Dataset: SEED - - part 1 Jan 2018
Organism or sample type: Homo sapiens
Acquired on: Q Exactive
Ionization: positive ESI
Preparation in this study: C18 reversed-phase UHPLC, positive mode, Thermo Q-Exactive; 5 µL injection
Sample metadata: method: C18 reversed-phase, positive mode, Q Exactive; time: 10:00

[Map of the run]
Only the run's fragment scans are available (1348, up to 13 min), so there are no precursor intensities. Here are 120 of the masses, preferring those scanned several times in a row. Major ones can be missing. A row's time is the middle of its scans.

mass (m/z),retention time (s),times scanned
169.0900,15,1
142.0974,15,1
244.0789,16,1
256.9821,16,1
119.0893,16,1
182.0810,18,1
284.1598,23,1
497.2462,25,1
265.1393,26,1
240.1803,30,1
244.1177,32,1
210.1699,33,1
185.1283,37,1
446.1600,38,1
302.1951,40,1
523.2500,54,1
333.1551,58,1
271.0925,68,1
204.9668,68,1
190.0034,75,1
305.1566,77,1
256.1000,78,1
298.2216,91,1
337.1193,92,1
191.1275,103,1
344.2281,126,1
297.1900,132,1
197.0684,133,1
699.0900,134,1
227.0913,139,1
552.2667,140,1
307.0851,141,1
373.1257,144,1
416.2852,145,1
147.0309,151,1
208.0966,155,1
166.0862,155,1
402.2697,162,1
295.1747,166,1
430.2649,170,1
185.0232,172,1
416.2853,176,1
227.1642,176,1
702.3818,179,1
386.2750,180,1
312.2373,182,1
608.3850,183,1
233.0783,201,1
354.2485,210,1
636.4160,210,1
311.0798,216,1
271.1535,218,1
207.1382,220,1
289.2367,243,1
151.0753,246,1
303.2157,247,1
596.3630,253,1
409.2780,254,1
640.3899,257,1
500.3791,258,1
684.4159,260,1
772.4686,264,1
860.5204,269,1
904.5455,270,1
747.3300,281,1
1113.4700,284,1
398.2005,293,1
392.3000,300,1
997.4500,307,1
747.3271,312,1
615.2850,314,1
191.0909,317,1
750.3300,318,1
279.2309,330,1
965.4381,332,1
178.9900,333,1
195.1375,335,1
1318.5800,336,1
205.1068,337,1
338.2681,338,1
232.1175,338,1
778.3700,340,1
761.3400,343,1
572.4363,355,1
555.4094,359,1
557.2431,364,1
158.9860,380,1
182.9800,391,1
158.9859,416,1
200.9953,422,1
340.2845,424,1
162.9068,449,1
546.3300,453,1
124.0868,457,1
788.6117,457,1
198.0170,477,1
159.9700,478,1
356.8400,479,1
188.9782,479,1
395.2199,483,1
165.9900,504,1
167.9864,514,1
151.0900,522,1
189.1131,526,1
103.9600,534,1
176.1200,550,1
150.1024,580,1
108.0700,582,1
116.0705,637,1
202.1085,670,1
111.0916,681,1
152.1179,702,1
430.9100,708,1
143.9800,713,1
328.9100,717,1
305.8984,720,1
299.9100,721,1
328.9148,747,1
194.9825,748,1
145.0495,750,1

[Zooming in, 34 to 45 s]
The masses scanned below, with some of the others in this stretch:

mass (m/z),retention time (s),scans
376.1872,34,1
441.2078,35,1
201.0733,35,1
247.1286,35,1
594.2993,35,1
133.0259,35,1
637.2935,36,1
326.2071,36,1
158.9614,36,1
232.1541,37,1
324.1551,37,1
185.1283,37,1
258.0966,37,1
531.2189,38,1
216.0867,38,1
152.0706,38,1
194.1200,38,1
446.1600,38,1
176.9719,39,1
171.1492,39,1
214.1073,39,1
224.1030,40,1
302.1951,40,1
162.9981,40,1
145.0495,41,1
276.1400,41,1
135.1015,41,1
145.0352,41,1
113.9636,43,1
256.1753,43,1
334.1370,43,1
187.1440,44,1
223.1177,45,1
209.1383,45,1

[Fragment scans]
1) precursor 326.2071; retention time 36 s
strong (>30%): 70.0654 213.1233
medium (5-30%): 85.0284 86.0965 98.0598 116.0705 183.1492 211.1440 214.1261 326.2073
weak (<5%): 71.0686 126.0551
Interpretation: Ion C16H28N3O4+, likely [M+H]+ of C16H27N3O4; structure open. (p = 0.99). Likely class: Polypeptides.
Candidates for C16H27N3O4 [M+H]+, with the chance of each:
  Ile-Pro-Pro, CCC(C)C(N)C(=O)N1CCCC1C(=O)N1CCCC1C(=O)O (56%)
  Leu-Pro-Pro, CC(C)CC(N)C(=O)N1CCCC1C(=O)N1CCCC1C(=O)O (13%)
  none of these (31%)
Fragment ions:
  326.2073 C16H28N3O4+ (precursor)
  213.1233 C10H17N2O3+
  211.1440 C11H19N2O2+
  183.1492 C10H19N2O+
  126.0551 C6H8NO2+
  116.0705 C5H10NO2+
  98.0598 C5H8NO+
  86.0965 C5H12N+
  85.0284 C4H5O2+
  70.0654 C4H8N+

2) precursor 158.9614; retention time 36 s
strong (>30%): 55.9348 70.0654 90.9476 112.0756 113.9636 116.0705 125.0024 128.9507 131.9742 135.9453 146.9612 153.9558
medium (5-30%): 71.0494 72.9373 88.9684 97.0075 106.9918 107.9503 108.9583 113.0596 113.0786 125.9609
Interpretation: Likely salt cluster ion. (p = 0.97)

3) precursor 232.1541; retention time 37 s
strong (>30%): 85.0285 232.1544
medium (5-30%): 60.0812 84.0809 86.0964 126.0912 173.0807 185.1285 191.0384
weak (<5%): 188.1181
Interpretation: Level 3: CAR 4:0 | C11H21NO4 | [M+H]+. The spectrum gives chain length, not branching or attachment site.
Fragment ions:
  232.1544 C11H22NO4+ (precursor)
  173.0807 C8H13O4+ loss of C3H9N
  126.0912 C7H12NO+
  86.0964 C5H12N+
  85.0285 C4H5O2+
  84.0809 C5H10N+
  60.0812 C3H10N+

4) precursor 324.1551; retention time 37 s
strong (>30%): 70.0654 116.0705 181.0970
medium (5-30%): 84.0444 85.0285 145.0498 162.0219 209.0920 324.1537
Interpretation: Ion C15H22N3O5+, likely [M+H]+ of C15H21N3O5; structure open. (p = 0.97).
Candidates, with the chance of each:
  O=C1CCC(C(=O)N2CCCC2C(=O)N2CCCC2C(=O)O)N1 as [M+H]+ (in silico) (23%)
  Glu-Pro-Pro, NC(CCC(=O)O)C(=O)N1CCCC1C(=O)N1CCCC1C(=O)O as [M+H-H2O]+ (5%)
  none of these (72%)
Fragment ions:
  324.1537 C15H22N3O5+ (precursor)
  209.0920 C10H13N2O3+
  181.0970 C9H13N2O2+
  145.0498 C6H9O4+
  116.0705 C5H10NO2+
  85.0285 C4H5O2+
  84.0444 C4H6NO+
  70.0654 C4H8N+

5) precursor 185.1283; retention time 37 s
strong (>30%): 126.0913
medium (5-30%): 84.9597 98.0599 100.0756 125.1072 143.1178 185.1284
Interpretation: Ion C9H17N2O2+, likely [M+H]+ of C9H16N2O2; structure open. (p = 0.87).
Candidates for C9H16N2O2 [M+H]+, with the chance of each:
  N-[3-(2-oxopyrrolidin-1-yl)propyl]acetamide, CC(=O)NCCCN1CCCC1=O (44%)
  none of these (56%)
Fragment ions:
  185.1284 C9H17N2O2+ (precursor)
  143.1178 C7H15N2O+ loss of C2H2O
  126.0913 C7H12NO+ loss of C2H5NO
  125.1072 C7H13N2+ loss of C2H4O2
  100.0756 C5H10NO+ loss of C4H7NO
  98.0599 C5H8NO+ loss of C4H9NO

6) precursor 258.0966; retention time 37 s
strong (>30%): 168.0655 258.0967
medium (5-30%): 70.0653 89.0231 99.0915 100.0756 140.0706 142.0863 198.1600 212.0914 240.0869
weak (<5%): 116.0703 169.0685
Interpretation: Ion C11H16NO6+, likely [M+H]+ of C11H15NO6; structure open. (p = 0.84).
Fragment ions:
  258.0967 C11H16NO6+ (precursor)
  240.0869 C11H14NO5+ loss of H2O
  212.0914 C10H14NO4+ loss of CH2O2
  168.0655 C8H10NO3+ loss of C3H6O3
  142.0863 C7H12NO2+
  140.0706 C7H10NO2+
  116.0703 C5H10NO2+
  100.0756 C5H10NO+
  89.0231 C3H5O3+
  70.0653 C4H8N+

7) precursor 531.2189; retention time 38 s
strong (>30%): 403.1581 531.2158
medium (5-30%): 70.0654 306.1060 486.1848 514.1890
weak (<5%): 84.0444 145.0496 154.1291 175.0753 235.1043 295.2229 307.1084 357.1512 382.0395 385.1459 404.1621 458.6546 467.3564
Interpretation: Formula candidates: C23H35N2O12+ 0.45. Low-mass fragments fit 84.0444 C4H6NO+, 70.0654 C4H8N+. Often a marker: 70.0654 (proline immonium); isomers are possible.

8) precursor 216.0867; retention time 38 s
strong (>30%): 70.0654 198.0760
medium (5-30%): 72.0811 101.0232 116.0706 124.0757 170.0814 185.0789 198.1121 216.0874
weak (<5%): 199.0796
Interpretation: [M+H]+ of C9H13NO5, probably Succinyl-L-proline, O=C(O)CCC(=O)N1CCCC1C(=O)O. (p = 0.76). Likely class: Carboxylic acids and derivatives.
Candidates for C9H13NO5 [M+H]+, with the chance of each:
  Succinyl-L-proline, O=C(O)CCC(=O)N1CCCC1C(=O)O (76%)
  none of these (24%)
Fragment ions:
  216.0874 C9H14NO5+ (precursor)
  198.0760 C9H12NO4+ loss of H2O
  170.0814 C8H12NO3+ loss of CH2O2
  124.0757 C7H10NO+ loss of C2H4O4
  116.0706 C5H10NO2+
  101.0232 C4H5O3+
  72.0811 C4H10N+
  70.0654 C4H8N+ pyrrolinium (proline/pyrrolidine immonium)

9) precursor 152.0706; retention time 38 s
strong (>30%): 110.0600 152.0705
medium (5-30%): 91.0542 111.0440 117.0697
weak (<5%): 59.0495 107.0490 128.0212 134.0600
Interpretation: Ion C8H10NO2+, likely [M+H]+ of C8H9NO2; structure open. (p = 0.77).
Candidates for C8H9NO2 [M+H]+, with the chance of each:
  Acetaminophen, CC(=O)Nc1ccc(O)cc1 (23%)
  3-Acetamidophenol, CC(=O)Nc1cccc(O)c1 (13%)
  N-(6-oxocyclohexa-1,4-dien-1-yl)acetamide, CC(=O)NC1=CCC=CC1=O (3%)
  none of these (61%)
Fragment ions:
  152.0705 C8H10NO2+ (precursor)
  134.0600 C8H8NO+ loss of H2O
  111.0440 C6H7O2+ loss of C2H3N
  110.0600 C6H8NO+ loss of C2H2O
  107.0490 C7H7O+ loss of CH3NO
  91.0542 C7H7+ loss of CH3NO2
  59.0495 C3H7O+ loss of C5H3NO

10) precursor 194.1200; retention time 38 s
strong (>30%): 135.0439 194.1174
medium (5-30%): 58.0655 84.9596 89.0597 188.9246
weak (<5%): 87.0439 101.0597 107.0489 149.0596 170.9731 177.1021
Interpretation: Ion C11H16NO2+, likely [M+H]+ of C11H15NO2; structure open. (p = 0.80).
Candidates for C11H15NO2 [M+H]+, with the chance of each:
  Butyl 4-aminobenzoate, CCCCOC(=O)c1ccc(N)cc1 (20%)
  pentyl pyridine-4-carboxylate, CCCCCOC(=O)c1ccncc1 (4%)
  none of these (76%)
Fragment ions:
  194.1174 C11H16NO2+ (precursor)
  149.0596 C9H9O2+ loss of C2H7N
  135.0439 C8H7O2+ loss of C3H9N
  107.0489 C7H7O+ loss of C4H9NO
  101.0597 C5H9O2+ loss of C6H7N
  87.0439 C4H7O2+
  58.0655 C3H8N+

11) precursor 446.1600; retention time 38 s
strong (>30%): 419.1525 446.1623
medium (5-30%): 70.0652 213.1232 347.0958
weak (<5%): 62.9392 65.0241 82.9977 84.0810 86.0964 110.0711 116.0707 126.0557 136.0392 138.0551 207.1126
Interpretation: Tentative composition C17H29NNaO11+. This ion alone may not settle the call. (p = 0.58).
Fragment ions:
  446.1623 C17H29NNaO11+ (precursor)
  419.1525 C16H28NaO11+ loss of HCN
  138.0551 C7H8NO2+
  136.0392 C7H6NO2+
  126.0557 C6H8NO2+
  116.0707 C5H10NO2+
  86.0964 C5H12N+
  84.0810 C5H10N+
  70.0652 C4H8N+
  65.0241 CH5O3+

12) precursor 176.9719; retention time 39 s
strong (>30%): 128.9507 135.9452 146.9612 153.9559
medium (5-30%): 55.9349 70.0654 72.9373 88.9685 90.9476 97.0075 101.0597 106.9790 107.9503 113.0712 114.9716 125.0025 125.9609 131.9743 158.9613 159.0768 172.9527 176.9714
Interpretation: Likely inorganic or metal-containing ion. (p = 0.80)

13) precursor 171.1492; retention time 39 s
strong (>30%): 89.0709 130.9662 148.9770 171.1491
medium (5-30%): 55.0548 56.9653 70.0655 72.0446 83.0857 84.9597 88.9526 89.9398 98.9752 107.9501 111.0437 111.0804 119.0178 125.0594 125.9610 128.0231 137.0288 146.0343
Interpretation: Tentative composition C9H19N2O+. This scan alone may not settle the call. Much of the strong signal is not assigned to this ion.

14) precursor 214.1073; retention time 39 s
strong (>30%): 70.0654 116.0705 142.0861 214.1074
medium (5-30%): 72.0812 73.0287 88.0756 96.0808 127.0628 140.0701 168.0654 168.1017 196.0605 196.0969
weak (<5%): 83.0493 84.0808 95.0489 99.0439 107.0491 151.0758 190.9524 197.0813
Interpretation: Ion C10H16NO4+, likely [M+H]+ of C10H15NO4; structure open. (p = 0.91). Likely class: Carboxylic acids and derivatives.
Fragment ions:
  214.1074 C10H16NO4+ (precursor)
  197.0813 C10H13O4+ loss of NH3
  196.0969 C10H14NO3+ loss of H2O
  168.1017 C9H14NO2+ loss of CH2O2
  168.0654 C8H10NO3+ loss of C2H6O
  151.0758 C9H11O2+ loss of CH5NO2
  142.0861 C7H12NO2+ loss of C3H4O2
  140.0701 C7H10NO2+ loss of C3H6O2
  116.0705 C5H10NO2+ loss of C5H6O2
  107.0491 C7H7O+
  99.0439 C5H7O2+
  96.0808 C6H10N+
  95.0489 C6H7O+
  88.0756 C4H10NO+
  84.0808 C5H10N+
  83.0493 C5H7O+
  73.0287 C3H5O2+
  72.0812 C4H10N+
  70.0654 C4H8N+

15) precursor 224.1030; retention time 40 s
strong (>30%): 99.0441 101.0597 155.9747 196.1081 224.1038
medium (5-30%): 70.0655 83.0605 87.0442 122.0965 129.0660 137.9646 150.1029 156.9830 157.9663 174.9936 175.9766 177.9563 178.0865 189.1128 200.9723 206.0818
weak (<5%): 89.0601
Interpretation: Losses from the precursor: CO to 196.1081, C2H2O3 to 150.1029. Low-mass fragments fit 129.0660 C5H9N2O2+, 122.0965 C8H12N+, 101.0597 C5H9O2+, 99.0441 C5H7O2+, 89.0601 C4H9O2+, 87.0442 C4H7O2+, 83.0605 C4H7N2+, 70.0655 C4H8N+. Often a marker: 70.0655 (proline immonium); isomers are possible.

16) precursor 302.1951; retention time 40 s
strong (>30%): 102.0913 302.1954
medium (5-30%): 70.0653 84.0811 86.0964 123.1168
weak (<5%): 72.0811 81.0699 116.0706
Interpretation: [M+H]+ of C15H27NO5; best candidate, uncertain: CC1(C)CC(OC(=O)CCC(=O)O)CC(C)(C)N1CCO. (p = 0.62).
Candidates for C15H27NO5 [M+H]+, with the chance of each:
  CC1(C)CC(OC(=O)CCC(=O)O)CC(C)(C)N1CCO (62%)
  CC1(C)CC(O)CC(C)(C)N1CCOC(=O)CCC(=O)O (5%)
  CCON1C(C)(C)CC(OC(=O)CCC(=O)O)CC1(C)C (4%)
  CC(O)N1C(C)(C)CC(OC(=O)CCC(=O)O)CC1(C)C (3%)
  none of these (26%)
Fragment ions:
  302.1954 C15H28NO5+ (precursor)
  123.1168 C9H15+
  116.0706 C5H10NO2+
  102.0913 C5H12NO+
  86.0964 C5H12N+
  84.0811 C5H10N+
  81.0699 C6H9+
  72.0811 C4H10N+
  70.0653 C4H8N+

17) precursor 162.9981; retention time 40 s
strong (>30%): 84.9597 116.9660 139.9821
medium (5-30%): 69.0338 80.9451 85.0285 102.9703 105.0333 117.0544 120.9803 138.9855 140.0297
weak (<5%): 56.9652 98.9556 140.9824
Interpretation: Likely inorganic or metal-containing ion. This scan alone may not settle the call. (p = 0.78)

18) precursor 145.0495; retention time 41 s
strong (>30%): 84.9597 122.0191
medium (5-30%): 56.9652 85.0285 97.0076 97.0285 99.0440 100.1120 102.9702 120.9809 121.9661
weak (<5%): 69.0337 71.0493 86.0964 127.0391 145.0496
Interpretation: Tentative composition C6H9O4+. Much of the strong signal is not assigned to this ion.

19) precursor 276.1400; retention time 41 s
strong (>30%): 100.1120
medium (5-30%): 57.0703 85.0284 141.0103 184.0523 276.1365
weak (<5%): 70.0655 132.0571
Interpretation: Formula candidates: C16H22NOS+ 0.10. Low-mass fragments fit 100.1120 C6H14N+, 57.0703 C4H9+.

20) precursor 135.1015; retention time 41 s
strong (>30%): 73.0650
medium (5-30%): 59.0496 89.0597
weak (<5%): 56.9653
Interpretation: [M+H]+ of C6H14O3, probably 2-(2-Ethoxyethoxy)ethanol, CCOCCOCCO. (p = 0.80). Likely class: Organooxygen compounds.
Candidates for C6H14O3 [M+H]+, with the chance of each:
  2-(2-Ethoxyethoxy)ethanol, CCOCCOCCO (80%)
  none of these (20%)
Fragment ions:
  89.0597 C4H9O2+ loss of C2H6O
  73.0650 C4H9O+ loss of C2H6O2
  59.0496 C3H7O+ loss of C3H8O2

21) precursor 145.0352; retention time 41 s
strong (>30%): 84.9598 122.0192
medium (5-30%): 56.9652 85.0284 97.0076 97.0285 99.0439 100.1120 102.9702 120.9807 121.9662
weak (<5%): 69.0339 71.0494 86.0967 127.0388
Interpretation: Low-mass fragments fit 97.0285 C5H5O2+, 85.0284 C4H5O2+.

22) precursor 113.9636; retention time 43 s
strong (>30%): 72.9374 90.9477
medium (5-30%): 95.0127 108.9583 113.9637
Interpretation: Probably not a sample metabolite as such: iron adduct ion, FeC2H4NO+. (p = 0.97)

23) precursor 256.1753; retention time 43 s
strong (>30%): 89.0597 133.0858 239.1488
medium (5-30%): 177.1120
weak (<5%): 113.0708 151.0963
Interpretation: [M+NH4]+ of C10H22O6; probably pentaethylene glycol, OCCOCCOCCOCCOCCO or a near isomer. (p = 0.75). Likely class: Organooxygen compounds.
Candidates for C10H22O6 [M+NH4]+, with the chance of each:
  pentaethylene glycol, OCCOCCOCCOCCOCCO (46%)
  none of these (54%)
Fragment ions:
  239.1488 C10H23O6+ loss of NH3
  177.1120 C8H17O4+
  151.0963 C6H15O4+
  133.0858 C6H13O3+
  89.0597 C4H9O2+

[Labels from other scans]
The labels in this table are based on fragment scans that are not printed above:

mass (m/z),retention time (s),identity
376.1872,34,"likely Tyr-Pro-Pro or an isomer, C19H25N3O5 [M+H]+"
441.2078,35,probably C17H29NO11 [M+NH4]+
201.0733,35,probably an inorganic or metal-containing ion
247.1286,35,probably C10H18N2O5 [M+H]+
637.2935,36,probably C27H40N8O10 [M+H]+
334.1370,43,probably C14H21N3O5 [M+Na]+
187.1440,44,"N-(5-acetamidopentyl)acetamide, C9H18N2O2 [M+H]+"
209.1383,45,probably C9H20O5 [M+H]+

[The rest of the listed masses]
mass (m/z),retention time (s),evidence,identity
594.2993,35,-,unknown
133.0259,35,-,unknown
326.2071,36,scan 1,probably C16H27N3O4 [M+H]+
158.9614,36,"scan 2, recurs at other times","probably a salt cluster ion (perhaps background, or a peak's tail)"
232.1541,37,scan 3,"CAR 4:0, C11H21NO4 [M+H]+"
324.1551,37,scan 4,probably C15H21N3O5 [M+H]+
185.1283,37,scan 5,probably C9H16N2O2 [M+H]+
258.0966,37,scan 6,probably C11H15NO6 [M+H]+
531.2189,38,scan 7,unknown
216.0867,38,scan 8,"likely Succinyl-L-proline, C9H13NO5 [M+H]+"
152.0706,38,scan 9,probably C8H9NO2 [M+H]+
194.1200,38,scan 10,probably C11H15NO2 [M+H]+
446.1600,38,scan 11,tentatively C17H29NNaO11+
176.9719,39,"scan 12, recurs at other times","probably an inorganic or metal-containing ion (perhaps background, or a peak's tail)"
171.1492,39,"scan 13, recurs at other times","tentatively C9H19N2O+ (the spectrum may be mixed) (perhaps background, or a peak's tail)"
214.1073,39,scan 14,probably C10H15NO4 [M+H]+
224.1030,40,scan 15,unknown
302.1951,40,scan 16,"tentatively CC1(C)CC(OC(=O)CCC(=O)O)CC(C)(C)N1CCO, C15H27NO5 [M+H]+, usually a lab contaminant"
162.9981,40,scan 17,probably an inorganic or metal-containing ion
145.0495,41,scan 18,tentatively C6H9O4+ (the spectrum may be mixed)
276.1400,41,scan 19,unknown
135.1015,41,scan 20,"likely 2-(2-Ethoxyethoxy)ethanol, C6H14O3 [M+H]+, usually a lab contaminant"
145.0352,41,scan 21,unknown
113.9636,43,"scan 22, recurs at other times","probably an iron adduct ion (perhaps background, or a peak's tail)"
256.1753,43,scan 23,"likely pentaethylene glycol or an isomer, C10H22O6 [M+NH4]+, usually a lab contaminant"
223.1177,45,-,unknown